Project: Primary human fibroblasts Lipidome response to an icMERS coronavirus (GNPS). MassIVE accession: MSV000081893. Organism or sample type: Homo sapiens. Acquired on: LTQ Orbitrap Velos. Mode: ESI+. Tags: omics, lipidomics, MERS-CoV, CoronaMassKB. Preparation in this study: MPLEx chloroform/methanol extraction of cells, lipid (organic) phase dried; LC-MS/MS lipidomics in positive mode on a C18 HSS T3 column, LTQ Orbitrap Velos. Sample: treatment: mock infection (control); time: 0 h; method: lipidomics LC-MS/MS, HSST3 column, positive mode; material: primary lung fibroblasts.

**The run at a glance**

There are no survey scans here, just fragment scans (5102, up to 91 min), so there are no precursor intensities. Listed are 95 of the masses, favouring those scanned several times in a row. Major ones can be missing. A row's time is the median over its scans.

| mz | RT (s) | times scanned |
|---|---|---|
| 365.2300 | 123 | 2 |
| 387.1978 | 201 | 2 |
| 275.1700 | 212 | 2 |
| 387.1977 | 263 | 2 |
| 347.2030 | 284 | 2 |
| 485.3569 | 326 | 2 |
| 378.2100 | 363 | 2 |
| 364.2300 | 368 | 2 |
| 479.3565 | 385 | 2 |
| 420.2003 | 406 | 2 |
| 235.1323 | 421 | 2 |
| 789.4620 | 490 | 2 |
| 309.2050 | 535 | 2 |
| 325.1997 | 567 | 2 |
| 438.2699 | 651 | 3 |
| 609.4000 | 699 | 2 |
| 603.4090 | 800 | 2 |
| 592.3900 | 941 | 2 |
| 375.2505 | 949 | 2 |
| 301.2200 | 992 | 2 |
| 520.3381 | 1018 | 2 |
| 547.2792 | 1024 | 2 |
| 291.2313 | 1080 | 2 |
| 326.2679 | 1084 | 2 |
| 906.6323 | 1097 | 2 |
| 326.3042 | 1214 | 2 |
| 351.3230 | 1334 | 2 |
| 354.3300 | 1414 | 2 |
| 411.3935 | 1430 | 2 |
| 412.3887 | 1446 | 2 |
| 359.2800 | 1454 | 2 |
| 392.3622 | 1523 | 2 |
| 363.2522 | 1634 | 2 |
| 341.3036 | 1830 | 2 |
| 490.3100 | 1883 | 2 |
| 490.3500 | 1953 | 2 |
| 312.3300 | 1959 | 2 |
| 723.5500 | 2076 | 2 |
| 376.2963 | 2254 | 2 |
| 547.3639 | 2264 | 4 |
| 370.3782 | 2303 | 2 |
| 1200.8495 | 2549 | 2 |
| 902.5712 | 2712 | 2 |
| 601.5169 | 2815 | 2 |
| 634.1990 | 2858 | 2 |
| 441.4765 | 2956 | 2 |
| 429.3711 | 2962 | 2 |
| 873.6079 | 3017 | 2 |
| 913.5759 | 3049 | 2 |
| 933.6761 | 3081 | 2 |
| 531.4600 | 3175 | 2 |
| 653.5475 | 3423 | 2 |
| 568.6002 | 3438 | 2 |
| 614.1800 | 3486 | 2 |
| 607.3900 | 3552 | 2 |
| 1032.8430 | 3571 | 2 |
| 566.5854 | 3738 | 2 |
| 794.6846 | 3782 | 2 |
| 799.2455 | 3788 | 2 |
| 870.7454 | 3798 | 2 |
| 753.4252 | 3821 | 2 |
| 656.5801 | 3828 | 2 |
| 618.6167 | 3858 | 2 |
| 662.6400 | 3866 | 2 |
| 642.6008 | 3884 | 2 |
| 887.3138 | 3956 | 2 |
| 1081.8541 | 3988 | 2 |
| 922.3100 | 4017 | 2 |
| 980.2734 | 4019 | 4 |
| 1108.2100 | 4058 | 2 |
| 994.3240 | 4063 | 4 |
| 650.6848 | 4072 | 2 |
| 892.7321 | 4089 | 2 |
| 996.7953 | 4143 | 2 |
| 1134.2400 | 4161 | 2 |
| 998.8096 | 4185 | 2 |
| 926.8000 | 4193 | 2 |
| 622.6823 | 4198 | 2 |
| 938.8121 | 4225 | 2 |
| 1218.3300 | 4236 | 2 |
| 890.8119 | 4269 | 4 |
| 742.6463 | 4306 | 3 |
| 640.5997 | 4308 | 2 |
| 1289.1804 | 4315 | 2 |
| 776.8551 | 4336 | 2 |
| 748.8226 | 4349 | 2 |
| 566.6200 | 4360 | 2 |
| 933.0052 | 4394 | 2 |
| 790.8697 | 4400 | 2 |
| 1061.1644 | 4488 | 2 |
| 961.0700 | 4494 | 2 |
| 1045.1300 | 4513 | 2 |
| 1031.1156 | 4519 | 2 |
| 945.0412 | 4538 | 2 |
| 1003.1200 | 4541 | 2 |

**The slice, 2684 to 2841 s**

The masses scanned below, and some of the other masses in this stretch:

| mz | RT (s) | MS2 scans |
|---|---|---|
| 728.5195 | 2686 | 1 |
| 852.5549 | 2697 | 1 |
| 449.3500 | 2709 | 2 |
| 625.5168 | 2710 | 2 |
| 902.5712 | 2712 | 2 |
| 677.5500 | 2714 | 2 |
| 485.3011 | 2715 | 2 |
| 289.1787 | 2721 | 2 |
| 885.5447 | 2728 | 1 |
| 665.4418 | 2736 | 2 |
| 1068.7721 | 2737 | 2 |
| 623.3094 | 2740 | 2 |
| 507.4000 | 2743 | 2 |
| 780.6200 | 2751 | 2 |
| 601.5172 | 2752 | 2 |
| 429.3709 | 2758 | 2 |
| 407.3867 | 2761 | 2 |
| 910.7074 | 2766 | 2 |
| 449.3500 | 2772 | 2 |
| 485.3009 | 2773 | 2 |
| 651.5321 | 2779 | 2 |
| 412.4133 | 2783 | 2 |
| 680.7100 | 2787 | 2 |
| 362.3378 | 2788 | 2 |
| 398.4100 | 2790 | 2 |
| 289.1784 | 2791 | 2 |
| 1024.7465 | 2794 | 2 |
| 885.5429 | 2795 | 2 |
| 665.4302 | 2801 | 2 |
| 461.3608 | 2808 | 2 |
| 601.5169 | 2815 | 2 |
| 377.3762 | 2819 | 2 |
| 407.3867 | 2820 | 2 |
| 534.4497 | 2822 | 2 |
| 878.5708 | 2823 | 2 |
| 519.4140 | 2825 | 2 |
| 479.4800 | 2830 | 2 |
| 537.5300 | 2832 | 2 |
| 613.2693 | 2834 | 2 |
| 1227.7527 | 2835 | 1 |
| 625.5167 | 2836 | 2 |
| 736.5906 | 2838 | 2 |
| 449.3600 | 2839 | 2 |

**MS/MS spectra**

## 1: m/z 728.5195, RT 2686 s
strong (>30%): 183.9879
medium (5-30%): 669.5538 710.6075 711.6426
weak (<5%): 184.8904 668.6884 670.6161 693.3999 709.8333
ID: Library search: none. Candidate ion formulas, none certain: C40H75NO8P+, score 0.22.

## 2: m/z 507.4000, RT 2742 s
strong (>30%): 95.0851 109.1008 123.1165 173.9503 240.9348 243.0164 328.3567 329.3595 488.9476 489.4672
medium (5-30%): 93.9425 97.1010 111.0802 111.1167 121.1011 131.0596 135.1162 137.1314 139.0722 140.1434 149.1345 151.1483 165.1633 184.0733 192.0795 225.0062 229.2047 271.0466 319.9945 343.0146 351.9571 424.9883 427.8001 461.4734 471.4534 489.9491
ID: Tentative composition C29H56NaO5+.

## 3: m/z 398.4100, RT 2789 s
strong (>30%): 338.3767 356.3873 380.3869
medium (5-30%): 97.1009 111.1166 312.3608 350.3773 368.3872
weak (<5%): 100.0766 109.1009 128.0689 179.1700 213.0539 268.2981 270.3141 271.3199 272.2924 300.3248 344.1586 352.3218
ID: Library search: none. No confident formula. Fragments with one fitting formula: 111.1166 C8H15+, 97.1009 C7H13+.

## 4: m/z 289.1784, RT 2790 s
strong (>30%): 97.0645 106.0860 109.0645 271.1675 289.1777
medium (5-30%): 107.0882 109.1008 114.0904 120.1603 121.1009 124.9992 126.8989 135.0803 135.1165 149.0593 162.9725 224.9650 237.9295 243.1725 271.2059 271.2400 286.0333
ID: Composition C18H25O3+; not identified further. (p = 0.95).
Fragment ions:
- 289.1777: precursor
- 271.1675: C18H23O2+
- 243.1725: C17H23O+
- 149.0593: C9H9O2+
- 135.1165: C10H15+
- 135.0803: C9H11O+
- 121.1009: C9H13+
- 109.1008: C8H13+
- 109.0645: C7H9O+
- 97.0645: C6H9O+
Candidates for C18H24O3 [M+H]+, with the chance of each:
- CC1C2CCC3=CC(=O)C=CC3(C)C2CCC1(C)C(=O)O (13%)
- CC1(C)CCC2C(CCC3=CC(=O)C=CC32C)C1C(=O)O (6%)
- Hynapene C, CC1CC(C)C2C(=O)C(C)(C=CC=CC(=O)O)C=CC2C1 (5%)
- something else (76%)

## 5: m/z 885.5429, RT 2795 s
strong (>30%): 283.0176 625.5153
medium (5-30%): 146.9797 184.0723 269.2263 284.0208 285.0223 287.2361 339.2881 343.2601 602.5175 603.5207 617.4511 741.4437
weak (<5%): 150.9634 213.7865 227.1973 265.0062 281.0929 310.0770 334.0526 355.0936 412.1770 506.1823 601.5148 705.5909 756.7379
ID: Tentative composition C47H82O13P+.

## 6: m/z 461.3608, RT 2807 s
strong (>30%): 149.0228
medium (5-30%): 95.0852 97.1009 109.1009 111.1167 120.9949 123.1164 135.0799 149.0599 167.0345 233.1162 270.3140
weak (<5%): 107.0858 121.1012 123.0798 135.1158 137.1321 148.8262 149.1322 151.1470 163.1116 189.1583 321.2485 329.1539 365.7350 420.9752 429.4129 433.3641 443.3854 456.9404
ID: Tentative composition C29H49O4+. (p = 0.55).
Fragment ions:
- 233.1162: C14H17O3+
- 149.1322: C11H17+
- 149.0599: C9H9O2+
- 149.0228: C8H5O3+
- 137.1321: C10H17+
- 135.0799: C9H11O+
- 123.1164: C9H15+
- 111.1167: C8H15+
- 109.1009: C8H13+
- 97.1009: C7H13+
- 95.0852: C7H11+
Candidates for C29H48O4 [M+H]+, with the chance of each:
- 1-O-decyl 2-O-undecyl benzene-1,2-dicarboxylate, CCCCCCCCCCCOC(=O)c1ccccc1C(=O)OCCCCCCCCCC (15%)
- 1-O-decyl 2-O-(9-methyldecyl) benzene-1,2-dicarboxylate, CCCCCCCCCCOC(=O)c1ccccc1C(=O)OCCCCCCCCC(C)C (6%)
- 2-O-heptan-2-yl 1-O-tetradecyl benzene-1,2-dicarboxylate, CCCCCCCCCCCCCCOC(=O)c1ccccc1C(=O)OC(C)CCCCC (4%)
- something else (75%)

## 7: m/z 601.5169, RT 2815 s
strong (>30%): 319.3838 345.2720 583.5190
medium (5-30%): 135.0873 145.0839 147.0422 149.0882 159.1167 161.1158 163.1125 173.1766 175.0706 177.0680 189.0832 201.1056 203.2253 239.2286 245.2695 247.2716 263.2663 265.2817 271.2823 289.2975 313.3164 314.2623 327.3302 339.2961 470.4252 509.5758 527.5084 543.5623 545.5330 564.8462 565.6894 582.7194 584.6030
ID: Composition C39H69O4+; not identified further. A better scan would help confirm this. Some main peaks are unassigned, so the spectrum may be mixed.

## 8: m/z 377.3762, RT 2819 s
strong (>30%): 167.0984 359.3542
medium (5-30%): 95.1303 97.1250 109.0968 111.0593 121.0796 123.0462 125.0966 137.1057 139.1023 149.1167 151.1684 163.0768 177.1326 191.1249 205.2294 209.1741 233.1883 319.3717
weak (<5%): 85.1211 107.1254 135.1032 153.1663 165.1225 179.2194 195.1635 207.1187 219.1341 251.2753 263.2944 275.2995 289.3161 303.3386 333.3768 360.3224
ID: Tentative composition C26H49O+. A better scan would help confirm this. Some main peaks are unassigned, so the spectrum may be mixed.

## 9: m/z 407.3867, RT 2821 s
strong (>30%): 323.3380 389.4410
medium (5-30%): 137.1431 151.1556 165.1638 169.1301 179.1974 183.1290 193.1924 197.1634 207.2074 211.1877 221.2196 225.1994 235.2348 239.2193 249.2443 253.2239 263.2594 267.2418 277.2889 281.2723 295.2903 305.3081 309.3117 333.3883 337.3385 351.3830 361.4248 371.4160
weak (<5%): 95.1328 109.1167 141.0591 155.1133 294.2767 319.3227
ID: Composition C27H51O2+; not identified further. A better scan would help confirm this. Some main peaks are unassigned, so the spectrum may be mixed.

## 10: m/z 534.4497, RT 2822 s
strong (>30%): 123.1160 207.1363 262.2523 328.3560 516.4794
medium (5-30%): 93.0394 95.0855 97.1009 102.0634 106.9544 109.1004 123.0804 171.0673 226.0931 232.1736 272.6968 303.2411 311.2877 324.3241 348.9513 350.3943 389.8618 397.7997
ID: Tentative composition C33H60NO4+. (p = 0.74).
Fragment ions:
- 328.3560: C21H46NO+
- 324.3241: C21H42NO+
- 262.2523: C18H32N+
- 207.1363: C13H19O2+
- 171.0673: C11H9NO+•
- 123.1160: C9H15+
- 123.0804: C8H11O+
- 109.1004: C8H13+
- 97.1009: C7H13+
- 95.0855: C7H11+

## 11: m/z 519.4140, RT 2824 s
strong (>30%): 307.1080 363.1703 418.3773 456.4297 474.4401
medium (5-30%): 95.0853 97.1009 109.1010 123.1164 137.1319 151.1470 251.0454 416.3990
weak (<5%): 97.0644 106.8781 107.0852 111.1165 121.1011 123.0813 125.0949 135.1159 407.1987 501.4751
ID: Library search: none. No confident formula. Fragments with one fitting formula: 151.1470 C11H19+, 137.1319 C10H17+, 123.1164 C9H15+, 109.1010 C8H13+, 97.1009 C7H13+, 95.0853 C7H11+.

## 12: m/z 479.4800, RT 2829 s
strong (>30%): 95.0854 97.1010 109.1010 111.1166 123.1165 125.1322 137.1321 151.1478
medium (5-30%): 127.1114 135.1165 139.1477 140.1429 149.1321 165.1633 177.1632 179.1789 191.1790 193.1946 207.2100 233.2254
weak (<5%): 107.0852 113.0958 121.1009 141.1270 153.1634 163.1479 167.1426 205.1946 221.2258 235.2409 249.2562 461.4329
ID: A weak lead: FA 32:1, C32H62O2, [M+H]+. A better scan would help confirm this. (p = 0.54).
Fragment ions:
- 233.2254: C17H29+
- 207.2100: C15H27+
- 193.1946: C14H25+
- 191.1790: C14H23+
- 179.1789: C13H23+
- 177.1632: C13H21+
- 165.1633: C12H21+
- 163.1479: C12H19+
- 153.1634: C11H21+
- 151.1478: C11H19+
- 149.1321: C11H17+
- 139.1477: C10H19+
- 137.1321: C10H17+
- 135.1165: C10H15+
- 127.1114: C8H15O+
- 125.1322: C9H17+
- 123.1165: C9H15+
- 121.1009: C9H13+
- 111.1166: C8H15+
- 109.1010: C8H13+
- 97.1010: C7H13+
- 95.0854: C7H11+

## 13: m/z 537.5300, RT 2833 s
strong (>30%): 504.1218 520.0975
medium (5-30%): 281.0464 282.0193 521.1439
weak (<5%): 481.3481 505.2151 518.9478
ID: Tentative composition C34H69N2O2+. A better scan would help confirm this. Some main peaks are unassigned, so the spectrum may be mixed.

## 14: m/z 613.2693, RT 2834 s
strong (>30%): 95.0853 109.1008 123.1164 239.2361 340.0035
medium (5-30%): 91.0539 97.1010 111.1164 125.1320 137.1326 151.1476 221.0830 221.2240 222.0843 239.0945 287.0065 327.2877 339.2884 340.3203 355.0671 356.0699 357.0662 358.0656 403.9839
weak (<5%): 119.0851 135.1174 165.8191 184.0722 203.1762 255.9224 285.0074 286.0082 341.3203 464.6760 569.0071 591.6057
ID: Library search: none. No confident formula. Fragments with one fitting formula: 151.1476 C11H19+, 137.1326 C10H17+, 125.1320 C9H17+, 123.1164 C9H15+, 111.1164 C8H15+, 109.1008 C8H13+, 97.1010 C7H13+, 95.0853 C7H11+, 91.0539 C7H7+.

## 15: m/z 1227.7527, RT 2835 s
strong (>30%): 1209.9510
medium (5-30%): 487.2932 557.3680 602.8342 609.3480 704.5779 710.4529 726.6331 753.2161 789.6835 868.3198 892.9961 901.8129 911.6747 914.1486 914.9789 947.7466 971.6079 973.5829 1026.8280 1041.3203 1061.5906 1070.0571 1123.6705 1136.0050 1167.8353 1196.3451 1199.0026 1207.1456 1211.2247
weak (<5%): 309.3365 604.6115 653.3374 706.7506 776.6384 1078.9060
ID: Tentative composition C60H111N2O23+. Another ion of the same compound would help confirm this. Some main peaks are unassigned, so the spectrum may be mixed.

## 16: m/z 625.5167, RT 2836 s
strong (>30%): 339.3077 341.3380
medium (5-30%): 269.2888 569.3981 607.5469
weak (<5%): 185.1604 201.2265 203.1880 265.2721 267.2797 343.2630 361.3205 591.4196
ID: Composition C41H69O4+; not identified further. A better scan would help confirm this. Some main peaks are unassigned, so the spectrum may be mixed.

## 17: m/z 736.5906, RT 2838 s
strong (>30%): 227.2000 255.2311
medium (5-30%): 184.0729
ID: Ion C40H82NO10+, likely [M+NH4]+ of C40H78O10; structure open. A better scan would help confirm this. (p = 0.78).
Fragment ions:
- 255.2311: C16H31O2+
- 227.2000: C14H27O2+
Candidates for C40H78O10 [M+NH4]+, with the chance of each:
- CCCCCCCCCCCCCC(=O)OCCOCCOCCOCCOCCOCCOCCOC(=O)CCCCCCCCCCC (in silico) (14%)
- something else (86%)

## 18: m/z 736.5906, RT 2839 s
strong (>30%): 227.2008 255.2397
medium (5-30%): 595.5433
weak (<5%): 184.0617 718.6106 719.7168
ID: Composition C40H82NO10+; not identified further. A better scan would help confirm this. Some main peaks are unassigned, so the spectrum may be mixed.

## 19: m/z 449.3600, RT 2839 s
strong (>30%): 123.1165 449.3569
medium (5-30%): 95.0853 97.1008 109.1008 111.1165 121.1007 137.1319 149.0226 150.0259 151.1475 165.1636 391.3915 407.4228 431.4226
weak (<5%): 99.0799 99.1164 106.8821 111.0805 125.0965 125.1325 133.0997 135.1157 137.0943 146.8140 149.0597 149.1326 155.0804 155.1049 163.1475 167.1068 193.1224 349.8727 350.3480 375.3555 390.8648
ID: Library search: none. No confident formula. Fragments with one fitting formula: 165.1636 C12H21+, 163.1475 C12H19+, 151.1475 C11H19+, 149.1326 C11H17+, 137.1319 C10H17+, 135.1157 C10H15+, 125.1325 C9H17+, 125.0965 C8H13O+, 123.1165 C9H15+, 121.1007 C9H13+, 111.1165 C8H15+, 111.0805 C7H11O+, 109.1008 C8H13+, 99.1164 C7H15+, 97.1008 C7H13+, 95.0853 C7H11+.

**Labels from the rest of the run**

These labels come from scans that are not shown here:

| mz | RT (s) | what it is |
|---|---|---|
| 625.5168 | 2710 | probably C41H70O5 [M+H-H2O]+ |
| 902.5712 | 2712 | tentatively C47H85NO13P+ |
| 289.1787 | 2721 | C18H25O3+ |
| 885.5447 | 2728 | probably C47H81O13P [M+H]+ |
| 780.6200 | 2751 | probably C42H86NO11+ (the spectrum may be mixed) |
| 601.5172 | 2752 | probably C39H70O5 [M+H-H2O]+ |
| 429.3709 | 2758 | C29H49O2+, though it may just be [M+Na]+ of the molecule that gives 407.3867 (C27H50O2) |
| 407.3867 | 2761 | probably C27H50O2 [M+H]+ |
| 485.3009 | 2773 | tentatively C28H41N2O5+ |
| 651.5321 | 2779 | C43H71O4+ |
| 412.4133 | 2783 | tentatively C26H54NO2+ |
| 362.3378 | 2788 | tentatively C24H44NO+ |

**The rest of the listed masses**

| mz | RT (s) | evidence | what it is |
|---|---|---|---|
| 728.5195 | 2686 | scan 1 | not assigned |
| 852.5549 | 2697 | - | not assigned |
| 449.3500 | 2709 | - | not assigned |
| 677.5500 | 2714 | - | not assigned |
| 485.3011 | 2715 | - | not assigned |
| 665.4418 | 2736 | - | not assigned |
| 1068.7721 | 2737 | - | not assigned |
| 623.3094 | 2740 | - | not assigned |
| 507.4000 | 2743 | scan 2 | tentatively C29H56NaO5+ |
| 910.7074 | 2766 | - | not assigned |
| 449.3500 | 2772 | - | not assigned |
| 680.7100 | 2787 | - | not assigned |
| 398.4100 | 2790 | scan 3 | not assigned |
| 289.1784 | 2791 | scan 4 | C18H25O3+ |
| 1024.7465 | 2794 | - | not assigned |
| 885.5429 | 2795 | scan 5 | tentatively C47H82O13P+ |
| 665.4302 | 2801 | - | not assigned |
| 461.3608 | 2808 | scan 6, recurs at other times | tentatively C29H49O4+ (perhaps background, or a peak's tail) |
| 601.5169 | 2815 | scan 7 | probably C39H69O4+ (the spectrum may be mixed) |
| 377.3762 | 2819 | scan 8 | tentatively C26H49O+ (the spectrum may be mixed) |
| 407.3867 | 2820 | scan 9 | probably C27H51O2+ (the spectrum may be mixed) |
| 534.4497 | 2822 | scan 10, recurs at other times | tentatively C33H60NO4+ (perhaps background, or a peak's tail) |
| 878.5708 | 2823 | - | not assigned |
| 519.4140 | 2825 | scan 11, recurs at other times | not assigned (perhaps background, or a peak's tail) |
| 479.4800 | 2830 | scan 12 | tentatively FA 32:1, C32H62O2 [M+H]+ |
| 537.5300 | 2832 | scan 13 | tentatively C34H69N2O2+ (the spectrum may be mixed) |
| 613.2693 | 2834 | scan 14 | not assigned |
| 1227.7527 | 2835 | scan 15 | tentatively C60H111N2O23+ (the spectrum may be mixed) |
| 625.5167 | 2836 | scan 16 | probably C41H69O4+ (the spectrum may be mixed) |
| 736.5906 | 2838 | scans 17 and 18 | probably C40H78O10 [M+NH4]+ |
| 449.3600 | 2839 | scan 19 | not assigned |